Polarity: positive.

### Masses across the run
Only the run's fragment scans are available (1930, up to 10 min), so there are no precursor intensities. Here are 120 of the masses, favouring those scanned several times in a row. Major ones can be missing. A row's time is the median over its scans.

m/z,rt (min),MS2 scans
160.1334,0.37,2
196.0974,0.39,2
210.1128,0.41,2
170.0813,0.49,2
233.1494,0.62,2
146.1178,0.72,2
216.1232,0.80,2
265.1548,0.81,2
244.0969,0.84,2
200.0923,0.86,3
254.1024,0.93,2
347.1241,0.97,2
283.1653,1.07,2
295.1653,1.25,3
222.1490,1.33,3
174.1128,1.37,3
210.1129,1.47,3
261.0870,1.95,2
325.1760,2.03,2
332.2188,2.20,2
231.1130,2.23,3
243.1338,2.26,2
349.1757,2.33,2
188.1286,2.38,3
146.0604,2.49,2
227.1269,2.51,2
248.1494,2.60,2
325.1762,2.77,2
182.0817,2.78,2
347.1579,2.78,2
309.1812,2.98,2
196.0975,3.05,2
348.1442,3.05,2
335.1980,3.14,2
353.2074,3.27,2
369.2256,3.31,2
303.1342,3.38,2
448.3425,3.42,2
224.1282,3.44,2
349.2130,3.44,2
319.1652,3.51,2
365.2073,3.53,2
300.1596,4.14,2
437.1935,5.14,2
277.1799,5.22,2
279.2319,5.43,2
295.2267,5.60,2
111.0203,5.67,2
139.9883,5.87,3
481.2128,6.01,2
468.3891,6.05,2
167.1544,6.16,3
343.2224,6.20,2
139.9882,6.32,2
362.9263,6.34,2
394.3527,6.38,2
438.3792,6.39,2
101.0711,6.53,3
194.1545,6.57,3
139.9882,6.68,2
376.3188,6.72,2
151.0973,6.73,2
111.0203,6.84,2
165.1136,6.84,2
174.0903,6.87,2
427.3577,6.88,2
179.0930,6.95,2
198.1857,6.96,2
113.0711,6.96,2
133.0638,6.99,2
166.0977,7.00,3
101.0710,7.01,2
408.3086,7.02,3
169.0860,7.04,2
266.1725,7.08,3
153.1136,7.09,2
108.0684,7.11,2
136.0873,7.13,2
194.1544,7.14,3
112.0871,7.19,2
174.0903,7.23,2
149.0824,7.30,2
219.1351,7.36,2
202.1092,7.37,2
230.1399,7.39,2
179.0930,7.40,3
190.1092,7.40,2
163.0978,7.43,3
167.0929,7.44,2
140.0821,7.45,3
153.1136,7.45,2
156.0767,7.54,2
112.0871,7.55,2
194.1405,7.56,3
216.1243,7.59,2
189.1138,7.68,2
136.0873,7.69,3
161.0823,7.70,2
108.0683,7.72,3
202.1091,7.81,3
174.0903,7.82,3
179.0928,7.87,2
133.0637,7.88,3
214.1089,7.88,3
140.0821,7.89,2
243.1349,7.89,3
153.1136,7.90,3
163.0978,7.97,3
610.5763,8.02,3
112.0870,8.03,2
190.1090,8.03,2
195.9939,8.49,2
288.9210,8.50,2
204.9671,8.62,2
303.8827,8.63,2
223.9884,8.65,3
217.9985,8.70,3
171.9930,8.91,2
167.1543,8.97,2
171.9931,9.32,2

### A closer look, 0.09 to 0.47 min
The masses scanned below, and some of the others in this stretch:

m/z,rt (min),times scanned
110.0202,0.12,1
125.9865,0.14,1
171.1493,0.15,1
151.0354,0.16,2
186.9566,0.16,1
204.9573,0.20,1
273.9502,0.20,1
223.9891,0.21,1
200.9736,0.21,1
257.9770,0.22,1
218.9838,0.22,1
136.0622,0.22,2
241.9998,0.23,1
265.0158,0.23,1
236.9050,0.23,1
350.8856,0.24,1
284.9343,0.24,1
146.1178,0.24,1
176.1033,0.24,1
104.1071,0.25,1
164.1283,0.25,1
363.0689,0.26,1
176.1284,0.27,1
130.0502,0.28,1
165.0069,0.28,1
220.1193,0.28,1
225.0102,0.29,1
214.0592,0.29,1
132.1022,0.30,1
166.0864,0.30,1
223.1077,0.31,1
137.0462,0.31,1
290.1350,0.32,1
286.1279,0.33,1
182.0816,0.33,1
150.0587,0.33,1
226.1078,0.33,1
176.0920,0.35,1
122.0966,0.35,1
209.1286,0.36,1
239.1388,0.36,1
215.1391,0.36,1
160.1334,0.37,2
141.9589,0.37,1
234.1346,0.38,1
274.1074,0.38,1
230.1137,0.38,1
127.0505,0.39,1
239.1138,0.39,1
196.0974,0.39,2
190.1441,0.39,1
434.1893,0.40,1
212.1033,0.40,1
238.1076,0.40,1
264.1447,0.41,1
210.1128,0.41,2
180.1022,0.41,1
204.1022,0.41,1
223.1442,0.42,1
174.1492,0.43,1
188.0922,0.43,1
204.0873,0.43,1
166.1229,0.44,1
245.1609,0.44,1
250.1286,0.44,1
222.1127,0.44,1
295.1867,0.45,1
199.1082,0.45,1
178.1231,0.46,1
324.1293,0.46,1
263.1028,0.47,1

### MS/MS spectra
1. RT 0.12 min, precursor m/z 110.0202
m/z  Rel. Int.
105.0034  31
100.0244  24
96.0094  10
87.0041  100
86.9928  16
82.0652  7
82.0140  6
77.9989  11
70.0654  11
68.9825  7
Likely inorganic or metal-containing ion. (p = 0.91)

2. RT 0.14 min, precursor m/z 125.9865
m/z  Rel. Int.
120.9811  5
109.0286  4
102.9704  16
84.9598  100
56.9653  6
Reads as calcium adduct ion (CaC3H4NO2+). (p = 0.65)

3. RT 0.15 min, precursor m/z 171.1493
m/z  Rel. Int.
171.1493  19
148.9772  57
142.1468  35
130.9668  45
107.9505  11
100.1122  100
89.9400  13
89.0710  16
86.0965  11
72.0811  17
Ion C9H19N2O+, likely [M+H]+ of C9H18N2O; structure open. (p = 0.81).
Annotated peaks: 171.1493 C9H19N2O+ (precursor); 100.1122 C6H14N+ (C3H5NO lost); 89.0710 C3H9N2O+ (C6H10 lost); 86.0965 C5H12N+ (C4H7NO lost); 72.0811 C4H10N+ (C5H9NO lost)

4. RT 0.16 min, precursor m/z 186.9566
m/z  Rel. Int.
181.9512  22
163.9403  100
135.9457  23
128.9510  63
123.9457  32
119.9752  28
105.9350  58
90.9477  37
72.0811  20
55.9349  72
Likely inorganic or metal-containing ion. (p = 0.80)

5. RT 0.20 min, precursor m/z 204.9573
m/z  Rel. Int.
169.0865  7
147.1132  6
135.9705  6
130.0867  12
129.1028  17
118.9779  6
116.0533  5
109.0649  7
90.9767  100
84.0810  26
No annotation.

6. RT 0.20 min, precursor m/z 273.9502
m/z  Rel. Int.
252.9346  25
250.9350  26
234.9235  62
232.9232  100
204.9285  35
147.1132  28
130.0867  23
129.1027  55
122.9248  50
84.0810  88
Likely inorganic or metal-containing ion. (p = 0.80)

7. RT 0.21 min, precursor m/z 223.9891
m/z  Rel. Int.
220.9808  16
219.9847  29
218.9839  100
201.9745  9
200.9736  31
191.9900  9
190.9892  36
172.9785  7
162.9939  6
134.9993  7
Likely metal adduct ion. (p = 0.58)

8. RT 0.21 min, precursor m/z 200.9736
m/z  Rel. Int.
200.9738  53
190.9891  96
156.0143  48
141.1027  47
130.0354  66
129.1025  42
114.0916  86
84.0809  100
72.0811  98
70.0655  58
No annotation.

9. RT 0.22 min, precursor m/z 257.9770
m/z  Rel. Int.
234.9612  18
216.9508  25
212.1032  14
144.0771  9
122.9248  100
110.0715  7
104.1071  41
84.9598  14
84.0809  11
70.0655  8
Likely inorganic or metal-containing ion. This scan alone may not settle the call. (p = 0.78)

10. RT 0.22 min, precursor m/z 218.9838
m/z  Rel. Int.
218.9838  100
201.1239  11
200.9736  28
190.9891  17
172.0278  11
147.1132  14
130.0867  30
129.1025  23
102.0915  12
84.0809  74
Tentative composition C7H4N2NaO3S+. The call may need more than this one scan.

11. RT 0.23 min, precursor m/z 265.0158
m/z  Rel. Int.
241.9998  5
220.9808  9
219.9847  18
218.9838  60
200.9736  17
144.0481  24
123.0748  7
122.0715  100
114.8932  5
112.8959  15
Likely inorganic or metal-containing ion. This scan alone may not settle the call. (p = 0.78)

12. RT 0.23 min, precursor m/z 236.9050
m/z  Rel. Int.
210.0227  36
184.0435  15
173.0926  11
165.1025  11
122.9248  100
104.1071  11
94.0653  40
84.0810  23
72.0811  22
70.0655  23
Unassigned.

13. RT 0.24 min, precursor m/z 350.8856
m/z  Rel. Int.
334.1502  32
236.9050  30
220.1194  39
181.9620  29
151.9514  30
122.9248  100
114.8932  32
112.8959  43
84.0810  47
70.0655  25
Likely inorganic or metal-containing ion. This scan alone may not settle the call. (p = 0.78)

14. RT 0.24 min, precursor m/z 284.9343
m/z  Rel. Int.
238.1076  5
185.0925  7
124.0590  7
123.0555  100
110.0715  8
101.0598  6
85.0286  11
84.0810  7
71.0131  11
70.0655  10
Likely inorganic or metal-containing ion. This scan alone may not settle the call. (p = 0.77)

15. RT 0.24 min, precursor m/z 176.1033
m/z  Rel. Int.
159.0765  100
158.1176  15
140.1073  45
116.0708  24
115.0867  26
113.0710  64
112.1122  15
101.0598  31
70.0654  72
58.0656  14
C6H13N3O3, [M+H]+: Citrulline or an isomer (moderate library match). NC(=O)NCCCC(N)C(=O)O.
Annotated peaks: 159.0765 C6H11N2O3+ (NH3 lost); 116.0708 C5H10NO2+ (CH4N2O lost); 115.0867 C5H11N2O+ (CH3NO2 lost); 113.0710 C5H9N2O+ (CH5NO2 lost); 70.0654 C4H8N+

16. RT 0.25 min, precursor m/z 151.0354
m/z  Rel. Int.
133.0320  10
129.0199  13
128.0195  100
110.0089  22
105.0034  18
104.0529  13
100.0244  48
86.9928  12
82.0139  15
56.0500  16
Reads as magnesium adduct ion (MgC5H7N2O2+). (p = 0.79)

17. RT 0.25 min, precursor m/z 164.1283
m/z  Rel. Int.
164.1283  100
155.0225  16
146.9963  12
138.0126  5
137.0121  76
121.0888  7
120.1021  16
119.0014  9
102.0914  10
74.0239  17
Tentative composition C7H18NO3+.

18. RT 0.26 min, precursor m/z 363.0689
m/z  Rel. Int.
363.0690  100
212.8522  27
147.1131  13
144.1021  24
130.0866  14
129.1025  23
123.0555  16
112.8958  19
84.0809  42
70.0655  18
Low-mass fragments fit 147.1131 C6H15N2O2+, 144.1021 C7H14NO2+, 130.0866 C6H12NO2+, 129.1025 C6H13N2O+, 123.0555 C6H7N2O+, 84.0809 C5H10N+, 70.0655 C4H8N+.

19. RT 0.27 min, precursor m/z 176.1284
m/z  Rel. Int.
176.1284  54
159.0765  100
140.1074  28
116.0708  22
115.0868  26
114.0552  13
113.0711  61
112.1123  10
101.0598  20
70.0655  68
Ion C8H18NO3+, likely [M+H]+ of C8H17NO3; structure open.

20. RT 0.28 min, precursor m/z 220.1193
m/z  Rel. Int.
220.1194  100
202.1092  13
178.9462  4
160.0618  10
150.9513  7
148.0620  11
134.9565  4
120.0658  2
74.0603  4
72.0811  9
Likely Zeatin, CC(=CCNc1nc[nH]c2ncnc1-2)CO or a close isomer (C10H13N5O, [M+H]+). (p = 0.76).
Annotated peaks: 220.1194 C10H14N5O+ (precursor); 202.1092 C10H12N5+ (H2O lost); 160.0618 C7H6N5+ (C3H8O lost); 148.0620 C6H6N5+ (C4H8O lost); 74.0603 C3H8NO+; 72.0811 C4H10N+
Structure candidates for C10H13N5O [M+H]+, most likely first: Zeatin, CC(=CCNc1nc[nH]c2ncnc1-2)CO (0.47); 1-(7H-purin-6-yl)piperidin-4-ol, OC1CCN(c2ncnc3nc[nH]c23)CC1 (0.06); something else (0.47)

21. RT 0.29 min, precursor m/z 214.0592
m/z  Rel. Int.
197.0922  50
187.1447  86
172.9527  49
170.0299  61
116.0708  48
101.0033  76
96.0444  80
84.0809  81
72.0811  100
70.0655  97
Comes out with scan 15, and the two masses fit one molecule, C6H13N3O3, as [M+H]+ there and [M+K]+ here. So this ion is probably C6H13KN3O3+.

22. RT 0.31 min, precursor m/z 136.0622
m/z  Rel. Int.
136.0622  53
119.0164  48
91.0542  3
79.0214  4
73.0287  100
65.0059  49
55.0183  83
Tentative composition C5H6N5+. May be an in-source fragment. Some main peaks are unassigned, so the spectrum may be mixed.

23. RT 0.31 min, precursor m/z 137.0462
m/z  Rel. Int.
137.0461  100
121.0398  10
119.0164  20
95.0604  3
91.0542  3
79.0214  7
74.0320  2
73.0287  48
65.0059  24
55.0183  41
Ion C5H5N4O+, likely [M+H]+ of C5H4N4O; structure open.

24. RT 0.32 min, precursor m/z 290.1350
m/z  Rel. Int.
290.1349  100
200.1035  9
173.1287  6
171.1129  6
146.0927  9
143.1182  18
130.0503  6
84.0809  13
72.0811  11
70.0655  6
Ion C11H20N3O6+, likely [M+H]+ of C11H19N3O6; structure open. (p = 0.77).
Annotated peaks: 290.1349 C11H20N3O6+ (precursor); 200.1035 C8H14N3O3+ (C3H6O3 lost); 173.1287 C8H17N2O2+; 171.1129 C8H15N2O2+; 146.0927 C5H12N3O2+; 143.1182 C7H15N2O+; 130.0503 C5H8NO3+; 84.0809 C5H10N+; 72.0811 C4H10N+; 70.0655 C4H8N+

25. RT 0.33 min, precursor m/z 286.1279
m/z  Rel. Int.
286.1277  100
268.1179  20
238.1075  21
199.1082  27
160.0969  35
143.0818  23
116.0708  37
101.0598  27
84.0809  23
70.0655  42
Ranked ion formulas (unconfirmed): C13H20NO6+, score 0.66. Top candidate: [M+H]+ of C13H19NO6. Under C13H20NO6+: peaks explained: 268.1179 C13H18NO5+, 238.1075 C12H16NO4+, 160.0969 C7H14NO3+, 116.0708 C5H10NO2+, 101.0598 C5H9O2+, 84.0809 C5H10N+, 70.0655 C4H8N+. Neutral losses: H2O to 268.1179.

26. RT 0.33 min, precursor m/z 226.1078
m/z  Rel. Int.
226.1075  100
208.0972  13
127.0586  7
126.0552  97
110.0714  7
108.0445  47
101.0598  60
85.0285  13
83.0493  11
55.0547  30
Ion C11H16NO4+, likely [M+H]+ of C11H15NO4; structure open. (p = 0.84).
Annotated peaks: 226.1075 C11H16NO4+ (precursor); 208.0972 C11H14NO3+ (H2O lost); 126.0552 C6H8NO2+; 108.0445 C6H6NO+; 101.0598 C5H9O2+; 85.0285 C4H5O2+; 83.0493 C5H7O+; 55.0547 C4H7+

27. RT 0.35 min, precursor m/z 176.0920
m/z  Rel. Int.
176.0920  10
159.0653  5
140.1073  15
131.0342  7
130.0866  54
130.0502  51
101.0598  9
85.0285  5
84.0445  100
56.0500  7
[M+H]+ of C7H13NO4, probably Poly(gamma-ethyl L-glutamate), CCOC(=O)CCC(N)C(=O)O. (p = 0.74).
Annotated peaks: 176.0920 C7H14NO4+ (precursor); 159.0653 C7H11O4+ (NH3 lost); 131.0342 C5H7O4+ (C2H7N lost); 130.0866 C6H12NO2+ (CH2O2 lost); 130.0502 C5H8NO3+ (C2H6O lost); 101.0598 C5H9O2+ (C2H5NO2 lost); 85.0285 C4H5O2+ (C3H9NO2 lost); 84.0445 C4H6NO+ (C3H8O3 lost); 56.0500 C3H6N+
Structure candidates for C7H13NO4 [M+H]+, most likely first: Poly(gamma-ethyl L-glutamate), CCOC(=O)CCC(N)C(=O)O (0.74); something else (0.26)

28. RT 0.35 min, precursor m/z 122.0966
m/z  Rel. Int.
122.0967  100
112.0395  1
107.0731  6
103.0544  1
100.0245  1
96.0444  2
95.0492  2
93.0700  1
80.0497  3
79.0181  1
[M+H]+ of C8H11N; best candidate, uncertain: N,N-Dimethylaniline, CN(C)c1ccccc1. (p = 0.52).
Annotated peaks: 122.0967 C8H12N+ (precursor); 107.0731 C7H9N+•; 93.0700 C7H9+ (CH3N lost); 80.0497 C5H6N+ (C3H6 lost)
Structure candidates for C8H11N [M+H]+, most likely first: N,N-Dimethylaniline, CN(C)c1ccccc1 (0.52); 2,4,6-Trimethylpyridine, Cc1cc(C)nc(C)c1 (0.12); 4-ethenyl-2-methyl-1,2-dihydropyridine, C=CC1=CC(C)NC=C1 (0.05); something else (0.31)

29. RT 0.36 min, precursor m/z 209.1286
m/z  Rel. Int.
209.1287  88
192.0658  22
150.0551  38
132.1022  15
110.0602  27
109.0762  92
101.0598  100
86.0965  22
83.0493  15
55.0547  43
Tentative composition C11H17N2O2+. (p = 0.84).
Annotated peaks: 209.1287 C11H17N2O2+ (precursor); 150.0551 C8H8NO2+ (C3H9N lost); 132.1022 C6H14NO2+ (C5H3N lost); 110.0602 C6H8NO+ (C5H9NO lost); 109.0762 C6H9N2+; 101.0598 C5H9O2+; 86.0965 C5H12N+; 83.0493 C5H7O+; 55.0547 C4H7+

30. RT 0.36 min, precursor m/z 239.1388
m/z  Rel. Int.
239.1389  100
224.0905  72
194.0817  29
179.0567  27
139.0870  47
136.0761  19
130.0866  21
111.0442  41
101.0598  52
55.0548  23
Tentative composition C12H19N2O3+. This scan alone may not settle the call. (p = 0.76).
Annotated peaks: 239.1389 C12H19N2O3+ (precursor); 194.0817 C10H12NO3+ (C2H7N lost); 139.0870 C7H11N2O+; 136.0761 C8H10NO+; 130.0866 C6H12NO2+; 111.0442 C6H7O2+; 101.0598 C5H9O2+; 55.0548 C4H7+

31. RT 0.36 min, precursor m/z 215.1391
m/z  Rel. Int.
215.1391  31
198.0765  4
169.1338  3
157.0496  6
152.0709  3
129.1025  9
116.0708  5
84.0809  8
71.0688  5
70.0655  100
Ion C10H19N2O3+, likely [M+H]+ of C10H18N2O3; structure open. (p = 0.98). Class: Carboxylic acids and derivatives.
Annotated peaks: 215.1391 C10H19N2O3+ (precursor); 129.1025 C6H13N2O+ (C4H6O2 lost); 116.0708 C5H10NO2+ (C5H9NO lost); 84.0809 C5H10N+; 70.0655 C4H8N+
Structure candidates for C10H18N2O3 [M+H]+, most likely first: H-Pro-Val-OH, CC(C)C(NC(=O)C1CCCN1)C(=O)O (0.16); something else (0.84)

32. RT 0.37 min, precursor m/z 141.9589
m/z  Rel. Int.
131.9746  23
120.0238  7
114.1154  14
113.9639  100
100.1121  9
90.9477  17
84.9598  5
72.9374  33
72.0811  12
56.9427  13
Likely inorganic or metal-containing ion. (p = 0.80)

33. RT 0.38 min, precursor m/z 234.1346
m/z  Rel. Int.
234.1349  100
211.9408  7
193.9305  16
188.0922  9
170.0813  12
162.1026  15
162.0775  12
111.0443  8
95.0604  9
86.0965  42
Ion C10H20NO5+, likely [M+H]+ of C10H19NO5; structure open. This scan alone may not settle the call. (p = 0.71).
Annotated peaks: 234.1349 C10H20NO5+ (precursor); 188.0922 C8H14NO4+ (C2H6O lost); 170.0813 C8H12NO3+; 111.0443 C6H7O2+; 86.0965 C5H12N+

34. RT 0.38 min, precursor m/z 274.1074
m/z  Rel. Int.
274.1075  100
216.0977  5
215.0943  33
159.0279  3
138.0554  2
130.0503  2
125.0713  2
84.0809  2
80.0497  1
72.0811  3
Tentative composition C15H16NO4+. This scan alone may not settle the call. (p = 0.80).
Annotated peaks: 274.1075 C15H16NO4+ (precursor); 215.0943 C13H13NO2+•; 138.0554 C7H8NO2+; 130.0503 C5H8NO3+; 84.0809 C5H10N+; 80.0497 C5H6N+; 72.0811 C4H10N+
Structure candidates for C15H15NO4 [M+H]+, most likely first: Zelandopam, Oc1ccc(C2CNCc3c2ccc(O)c3O)cc1O (0.18); something else (0.82)

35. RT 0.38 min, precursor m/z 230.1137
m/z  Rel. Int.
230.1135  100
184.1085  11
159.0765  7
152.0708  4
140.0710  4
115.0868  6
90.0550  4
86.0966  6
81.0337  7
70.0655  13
Composition C9H16N3O4+; not identified further. (p = 0.99).
Annotated peaks: 230.1135 C9H16N3O4+ (precursor); 184.1085 C8H14N3O2+ (CH2O2 lost); 159.0765 C6H11N2O3+ (C3H5NO lost); 152.0708 C8H10NO2+ (CH6N2O2 lost); 140.0710 C7H10NO2+ (C2H6N2O2 lost); 115.0868 C5H11N2O+; 90.0550 C3H8NO2+; 86.0966 C5H12N+; 81.0337 C5H5O+; 70.0655 C4H8N+

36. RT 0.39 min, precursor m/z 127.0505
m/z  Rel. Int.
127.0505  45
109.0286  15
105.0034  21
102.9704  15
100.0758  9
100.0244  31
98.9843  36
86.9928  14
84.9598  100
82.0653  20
Ion C5H7N2O2+, likely [M+H]+ of C5H6N2O2; structure open. Some main peaks are unassigned, so the spectrum may be mixed.

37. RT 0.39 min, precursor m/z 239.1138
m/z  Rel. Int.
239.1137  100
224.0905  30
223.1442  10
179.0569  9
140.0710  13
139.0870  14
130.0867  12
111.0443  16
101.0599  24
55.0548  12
Ion C10H15N4O3+; neutral C10H14N4O3, RDBE 6; structure open.
Annotated peaks: 239.1137 C10H15N4O3+ (precursor); 224.0905 C9H12N4O3+•; 179.0569 C7H7N4O2+ (C3H8O lost); 140.0710 C7H10NO2+ (C3H5N3O lost); 139.0870 C7H11N2O+; 130.0867 C6H12NO2+; 111.0443 C6H7O2+; 101.0599 C5H9O2+; 55.0548 C4H7+

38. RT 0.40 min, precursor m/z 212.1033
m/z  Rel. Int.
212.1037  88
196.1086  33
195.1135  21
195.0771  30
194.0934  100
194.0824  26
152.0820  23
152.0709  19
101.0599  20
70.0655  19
Composition C9H14N3O3+; not identified further. (p = 1.00).
Annotated peaks: 212.1037 C9H14N3O3+ (precursor); 195.0771 C9H11N2O3+ (NH3 lost); 194.0934 C9H12N3O2+ (H2O lost); 152.0820 C7H10N3O+ (C2H4O2 lost); 152.0709 C8H10NO2+ (CH4N2O lost); 101.0599 C5H9O2+; 70.0655 C4H8N+

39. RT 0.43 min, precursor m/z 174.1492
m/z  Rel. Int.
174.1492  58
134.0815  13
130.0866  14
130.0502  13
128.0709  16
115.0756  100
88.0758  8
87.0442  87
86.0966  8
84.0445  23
Composition C9H20NO2+; not identified further. (p = 1.00).
Annotated peaks: 174.1492 C9H20NO2+ (precursor); 130.0866 C6H12NO2+ (C3H8 lost); 115.0756 C6H11O2+ (C3H9N lost); 88.0758 C4H10NO+ (C5H10O lost); 87.0442 C4H7O2+ (C5H13N lost); 86.0966 C5H12N+ (C4H8O2 lost); 84.0445 C4H6NO+
Structure candidates for C9H20NO2 [M]+, most likely first: Butyrylcholine, CCCC(=O)OCC[N+](C)(C)C (0.08); [(2R)-2-hydroxy-4-oxohexyl]-trimethylazanium, CCC(=O)CC(O)C[N+](C)(C)C (0.04); something else (0.88)

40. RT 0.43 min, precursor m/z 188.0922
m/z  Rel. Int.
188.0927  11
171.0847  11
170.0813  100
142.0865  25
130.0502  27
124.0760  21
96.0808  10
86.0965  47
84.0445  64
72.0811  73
Composition C8H14NO4+; not identified further. (p = 0.98).
Annotated peaks: 188.0927 C8H14NO4+ (precursor); 170.0813 C8H12NO3+ (H2O lost); 142.0865 C7H12NO2+ (CH2O2 lost); 130.0502 C5H8NO3+ (C3H6O lost); 124.0760 C7H10NO+ (CH2O2 + H2O lost); 96.0808 C6H10N+ (C2H4O4 lost); 86.0965 C5H12N+; 84.0445 C4H6NO+; 72.0811 C4H10N+

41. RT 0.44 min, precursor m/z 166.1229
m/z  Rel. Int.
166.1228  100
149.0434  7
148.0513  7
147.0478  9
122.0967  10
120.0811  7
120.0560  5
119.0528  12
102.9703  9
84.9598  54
Tentative composition C10H16NO+. The call may need more than this one scan.

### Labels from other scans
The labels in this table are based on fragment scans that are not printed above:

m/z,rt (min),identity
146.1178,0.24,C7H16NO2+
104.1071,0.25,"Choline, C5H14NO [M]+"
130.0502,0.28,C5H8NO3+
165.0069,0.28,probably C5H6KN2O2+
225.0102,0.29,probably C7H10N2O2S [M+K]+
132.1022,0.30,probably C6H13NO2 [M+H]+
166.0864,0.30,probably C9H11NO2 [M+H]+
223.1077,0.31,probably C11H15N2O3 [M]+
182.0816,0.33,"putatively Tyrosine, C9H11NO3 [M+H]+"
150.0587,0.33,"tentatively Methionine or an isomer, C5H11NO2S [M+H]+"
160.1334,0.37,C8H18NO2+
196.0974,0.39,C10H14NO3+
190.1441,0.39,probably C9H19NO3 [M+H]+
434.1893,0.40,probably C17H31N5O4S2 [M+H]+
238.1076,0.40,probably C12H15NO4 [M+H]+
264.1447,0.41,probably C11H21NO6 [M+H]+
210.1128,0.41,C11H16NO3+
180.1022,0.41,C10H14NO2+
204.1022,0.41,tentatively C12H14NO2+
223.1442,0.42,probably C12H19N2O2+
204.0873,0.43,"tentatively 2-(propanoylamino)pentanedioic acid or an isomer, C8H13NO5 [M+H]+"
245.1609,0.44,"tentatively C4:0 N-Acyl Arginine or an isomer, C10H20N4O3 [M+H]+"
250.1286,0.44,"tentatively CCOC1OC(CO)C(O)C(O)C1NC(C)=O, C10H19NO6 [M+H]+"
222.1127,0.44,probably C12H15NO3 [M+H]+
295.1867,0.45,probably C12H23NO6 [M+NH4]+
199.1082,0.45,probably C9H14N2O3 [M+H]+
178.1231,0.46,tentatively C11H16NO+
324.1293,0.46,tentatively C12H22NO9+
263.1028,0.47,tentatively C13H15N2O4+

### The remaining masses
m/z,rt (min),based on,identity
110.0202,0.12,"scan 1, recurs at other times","probably an inorganic or metal-containing ion (perhaps background, or a peak's tail)"
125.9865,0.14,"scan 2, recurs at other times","probably a calcium adduct ion (perhaps background, or a peak's tail)"
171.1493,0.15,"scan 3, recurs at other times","probably C9H18N2O [M+H]+ (perhaps background, or a peak's tail)"
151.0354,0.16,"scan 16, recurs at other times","probably a magnesium adduct ion (perhaps background, or a peak's tail)"
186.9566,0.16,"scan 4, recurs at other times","probably an inorganic or metal-containing ion (perhaps background, or a peak's tail)"
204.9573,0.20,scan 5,not assigned
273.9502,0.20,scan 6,probably an inorganic or metal-containing ion
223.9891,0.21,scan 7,probably a metal adduct ion
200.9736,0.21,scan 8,not assigned
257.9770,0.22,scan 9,probably an inorganic or metal-containing ion
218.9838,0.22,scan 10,tentatively C7H4N2NaO3S+
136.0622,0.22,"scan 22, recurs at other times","tentatively C5H6N5+ (the spectrum may be mixed) (perhaps background, or a peak's tail)"
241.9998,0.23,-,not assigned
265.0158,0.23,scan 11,probably an inorganic or metal-containing ion
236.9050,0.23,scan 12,not assigned
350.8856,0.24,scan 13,probably an inorganic or metal-containing ion
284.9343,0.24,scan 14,probably an inorganic or metal-containing ion
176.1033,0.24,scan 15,"tentatively Citrulline or an isomer, C6H13N3O3 [M+H]+"
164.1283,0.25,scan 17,tentatively C7H18NO3+
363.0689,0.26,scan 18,not assigned
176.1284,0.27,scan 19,probably C8H17NO3 [M+H]+
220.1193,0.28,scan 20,"likely Zeatin or an isomer, C10H13N5O [M+H]+"
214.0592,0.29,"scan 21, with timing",probably [M+K]+ of the molecule that gives 176.1033 (tentatively Citrulline or an isomer)
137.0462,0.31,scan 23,probably C5H4N4O [M+H]+
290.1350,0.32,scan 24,probably C11H19N3O6 [M+H]+
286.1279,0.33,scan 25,not assigned
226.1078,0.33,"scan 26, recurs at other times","probably C11H15NO4 [M+H]+ (perhaps background, or a peak's tail)"
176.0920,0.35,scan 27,"likely Poly(gamma-ethyl L-glutamate), C7H13NO4 [M+H]+"
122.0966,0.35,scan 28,"tentatively N,N-Dimethylaniline, C8H11N [M+H]+, usually a lab contaminant"
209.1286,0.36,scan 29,tentatively C11H17N2O2+
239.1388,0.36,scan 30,tentatively C12H19N2O3+
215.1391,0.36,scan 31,probably C10H18N2O3 [M+H]+
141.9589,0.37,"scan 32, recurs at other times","probably an inorganic or metal-containing ion (perhaps background, or a peak's tail)"
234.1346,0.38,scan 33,probably C10H19NO5 [M+H]+
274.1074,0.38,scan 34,tentatively C15H16NO4+
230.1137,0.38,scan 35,C9H16N3O4+
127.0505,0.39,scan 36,probably C5H6N2O2 [M+H]+ (the spectrum may be mixed)
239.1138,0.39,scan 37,C10H15N4O3+
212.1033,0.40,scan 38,C9H14N3O3+
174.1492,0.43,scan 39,C9H20NO2+
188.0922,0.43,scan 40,C8H14NO4+
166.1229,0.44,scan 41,tentatively C10H16NO+

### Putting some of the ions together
- At 0.24 min, 2 masses probably come from one molecule, tentatively Citrulline or an isomer (C6H13N3O3): 176.1033 [M+H]+ and 214.0592 [M+K]+.